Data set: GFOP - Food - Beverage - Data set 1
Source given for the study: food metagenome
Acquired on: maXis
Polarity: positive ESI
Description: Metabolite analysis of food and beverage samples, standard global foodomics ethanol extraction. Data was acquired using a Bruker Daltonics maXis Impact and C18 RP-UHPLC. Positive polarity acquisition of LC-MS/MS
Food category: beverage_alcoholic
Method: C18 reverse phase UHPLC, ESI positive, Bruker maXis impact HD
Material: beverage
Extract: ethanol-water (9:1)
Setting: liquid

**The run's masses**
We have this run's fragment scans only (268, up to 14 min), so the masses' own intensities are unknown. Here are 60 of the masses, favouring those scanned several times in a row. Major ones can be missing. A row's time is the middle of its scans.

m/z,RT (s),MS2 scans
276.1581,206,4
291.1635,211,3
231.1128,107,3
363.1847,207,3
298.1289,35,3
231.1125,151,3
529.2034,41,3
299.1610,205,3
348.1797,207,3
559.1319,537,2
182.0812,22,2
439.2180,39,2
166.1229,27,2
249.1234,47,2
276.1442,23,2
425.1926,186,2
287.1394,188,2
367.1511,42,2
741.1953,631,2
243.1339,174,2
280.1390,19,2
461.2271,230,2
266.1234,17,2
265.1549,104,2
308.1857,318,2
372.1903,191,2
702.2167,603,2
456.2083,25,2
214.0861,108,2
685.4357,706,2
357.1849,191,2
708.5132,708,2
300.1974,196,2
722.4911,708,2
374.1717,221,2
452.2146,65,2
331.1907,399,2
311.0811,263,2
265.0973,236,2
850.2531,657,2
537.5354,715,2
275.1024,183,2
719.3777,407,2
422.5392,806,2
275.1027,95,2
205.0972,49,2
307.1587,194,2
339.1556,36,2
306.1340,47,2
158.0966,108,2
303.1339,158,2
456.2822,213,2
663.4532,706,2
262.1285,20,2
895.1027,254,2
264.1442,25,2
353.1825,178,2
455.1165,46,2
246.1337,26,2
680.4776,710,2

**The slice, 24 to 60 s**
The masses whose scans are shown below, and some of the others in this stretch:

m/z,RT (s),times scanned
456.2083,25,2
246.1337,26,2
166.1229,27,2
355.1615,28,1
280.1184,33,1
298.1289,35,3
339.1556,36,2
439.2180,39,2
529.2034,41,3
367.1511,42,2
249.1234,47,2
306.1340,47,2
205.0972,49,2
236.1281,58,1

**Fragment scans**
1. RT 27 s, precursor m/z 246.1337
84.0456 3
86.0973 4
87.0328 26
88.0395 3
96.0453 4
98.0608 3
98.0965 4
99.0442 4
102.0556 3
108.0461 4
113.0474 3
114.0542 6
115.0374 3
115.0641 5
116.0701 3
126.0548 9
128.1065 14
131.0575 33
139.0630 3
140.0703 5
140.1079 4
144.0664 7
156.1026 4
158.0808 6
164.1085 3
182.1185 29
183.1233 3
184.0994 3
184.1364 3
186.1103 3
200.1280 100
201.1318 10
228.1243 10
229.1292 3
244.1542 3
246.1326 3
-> The ion is C11H20NO5+.
Peak formulas, by exact mass: 86.0973 C5H12N+; 96.0453 C5H6NO+; 98.0965 C6H12N+; 114.0542 C5H8NO2+; 126.0548 C6H8NO2+; 128.1065 C7H14NO+; 140.0703 C7H10NO2+; 140.1079 C8H14NO+; 144.0664 C6H10NO3+; 158.0808 C7H12NO3+ (C4H8O2 lost); 182.1185 C10H16NO2+ (CH2O2 + H2O lost); 200.1280 C10H18NO3+ (CH2O2 lost); 228.1243 C11H18NO4+ (H2O lost); 246.1326 precursor
Structure candidates for C11H19NO5 [M+H]+, most likely first: CC(C)CC(C(=O)O)N1CC(O)CC1C(=O)O: 12%; other: 88%

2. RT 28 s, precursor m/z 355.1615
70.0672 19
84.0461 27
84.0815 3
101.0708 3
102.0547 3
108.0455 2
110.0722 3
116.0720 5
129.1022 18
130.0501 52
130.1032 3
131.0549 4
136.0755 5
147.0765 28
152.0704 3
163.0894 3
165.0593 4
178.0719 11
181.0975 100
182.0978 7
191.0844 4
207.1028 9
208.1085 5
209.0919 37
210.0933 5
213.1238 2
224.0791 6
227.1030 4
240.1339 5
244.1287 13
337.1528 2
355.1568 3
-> Likely formula C15H22N4O6 ([M+H]+, ion C15H23N4O6+).
Peak formulas, by exact mass: 129.1022 C6H13N2O+; 130.0501 C5H8NO3+; 136.0755 C8H10NO+; 147.0765 C5H11N2O3+; 178.0719 C6H12NO5+; 181.0975 C9H13N2O2+; 207.1028 C12H15O3+; 208.1085 C10H14N3O2+; 209.0919 C10H13N2O3+; 240.1339 C11H18N3O3+; 244.1287 C10H18N3O4+
Structure candidates, most likely first: NC(=O)CCC(NC(=O)C1CCCN1C(=O)C1CCC(=O)N1)C(=O)O as [M+H]+ (in silico): 19%; Glu-Pro-Gln, NC(=O)CCC(NC(=O)C1CCCN1C(=O)C(N)CCC(=O)O)C(=O)O as [M+H-H2O]+: 9%; other: 72%

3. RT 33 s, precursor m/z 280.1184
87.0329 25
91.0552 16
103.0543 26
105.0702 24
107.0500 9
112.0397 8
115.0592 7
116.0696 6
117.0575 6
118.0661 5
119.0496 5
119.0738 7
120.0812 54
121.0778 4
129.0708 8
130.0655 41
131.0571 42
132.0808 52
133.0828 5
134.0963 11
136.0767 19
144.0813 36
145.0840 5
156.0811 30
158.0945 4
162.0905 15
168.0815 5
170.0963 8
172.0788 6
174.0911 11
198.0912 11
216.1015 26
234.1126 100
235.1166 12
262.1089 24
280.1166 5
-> The ion is C14H18NO5+.
Peak formulas, by exact mass: 91.0552 C7H7+; 103.0543 C8H7+; 105.0702 C8H9+; 107.0500 C7H7O+; 112.0397 C5H6NO2+; 118.0661 C8H8N+; 119.0496 C8H7O+; 120.0812 C8H10N+; 129.0708 C10H9+; 130.0655 C9H8N+; 132.0808 C9H10N+; 134.0963 C9H12N+; 136.0767 C8H10NO+; 144.0813 C10H10N+; 156.0811 C11H10N+; 168.0815 C12H10N+; 170.0963 C12H12N+; 174.0911 C11H12NO+; 198.0912 C13H12NO+; 216.1015 C13H14NO2+ (CH2O2 + H2O lost); 234.1126 C13H16NO3+ (CH2O2 lost); 280.1166 precursor

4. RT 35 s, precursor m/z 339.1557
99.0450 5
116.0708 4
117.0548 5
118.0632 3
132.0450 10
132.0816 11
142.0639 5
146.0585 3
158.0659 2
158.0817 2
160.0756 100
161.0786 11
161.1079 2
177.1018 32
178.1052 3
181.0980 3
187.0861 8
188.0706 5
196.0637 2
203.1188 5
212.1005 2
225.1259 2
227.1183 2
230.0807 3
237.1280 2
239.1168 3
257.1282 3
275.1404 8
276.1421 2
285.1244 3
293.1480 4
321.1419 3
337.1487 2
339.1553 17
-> Likely formula C16H22N2O6 ([M+H]+, ion C16H23N2O6+).
Peak formulas, by exact mass: 99.0450 C5H7O2+; 117.0548 C5H9O3+; 132.0450 C8H6NO+; 132.0816 C9H10N+; 160.0756 C10H10NO+; 177.1018 C10H13N2O+; 187.0861 C11H11N2O+; 188.0706 C11H10NO2+; 203.1188 C12H15N2O+; 275.1404 C15H19N2O3+ (CH2O2 + H2O lost)
Structure candidates for C16H22N2O6 [M+H]+, most likely first: Desoxyfructo-serotonin, O=C(CNCCc1c[nH]c2ccc(O)cc12)C(O)C(O)C(O)CO: 12%; O=C(NCCc1c[nH]c2ccc(O)cc12)C(O)CC(O)C(O)CO (in silico): 5%; Oc1ccc2[nH]cc(CCNCC3(O)OCC(O)C(O)C3O)c2c1: 3%; other: 80%

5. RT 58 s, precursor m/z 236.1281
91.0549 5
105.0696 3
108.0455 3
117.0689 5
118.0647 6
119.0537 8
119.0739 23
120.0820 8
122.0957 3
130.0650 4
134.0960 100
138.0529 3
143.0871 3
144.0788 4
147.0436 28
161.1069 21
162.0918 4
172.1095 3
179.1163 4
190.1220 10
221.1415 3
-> Likely formula C13H17NO3 ([M+H]+, ion C13H18NO3+).
Peak formulas, by exact mass: 91.0549 C7H7+; 118.0647 C8H8N+; 119.0739 C8H9N+•; 134.0960 C9H12N+; 147.0436 C9H7O2+ (C4H11NO lost); 162.0918 C10H12NO+ (C3H6O2 lost); 190.1220 C12H16NO+ (CH2O2 lost)

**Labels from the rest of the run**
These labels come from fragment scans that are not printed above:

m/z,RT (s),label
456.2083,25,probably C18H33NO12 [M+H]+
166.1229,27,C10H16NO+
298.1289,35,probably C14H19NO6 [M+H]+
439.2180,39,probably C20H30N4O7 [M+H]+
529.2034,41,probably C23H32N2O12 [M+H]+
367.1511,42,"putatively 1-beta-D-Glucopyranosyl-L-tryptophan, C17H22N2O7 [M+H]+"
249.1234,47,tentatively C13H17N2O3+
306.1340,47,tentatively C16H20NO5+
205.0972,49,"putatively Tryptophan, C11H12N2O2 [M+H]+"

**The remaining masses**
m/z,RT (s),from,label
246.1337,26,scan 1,C11H20NO5+
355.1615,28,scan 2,probably C15H22N4O6 [M+H]+
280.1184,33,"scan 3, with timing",probably [M+H-H2O]+ of the molecule that gives 298.1289 (C14H19NO6)
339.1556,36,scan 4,probably C16H22N2O6 [M+H]+
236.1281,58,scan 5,probably C13H17NO3 [M+H]+

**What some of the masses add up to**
- At 35 s, 2 masses probably come from one molecule, C14H19NO6: 298.1289 [M+H]+ and 280.1184 [M+H-H2O]+.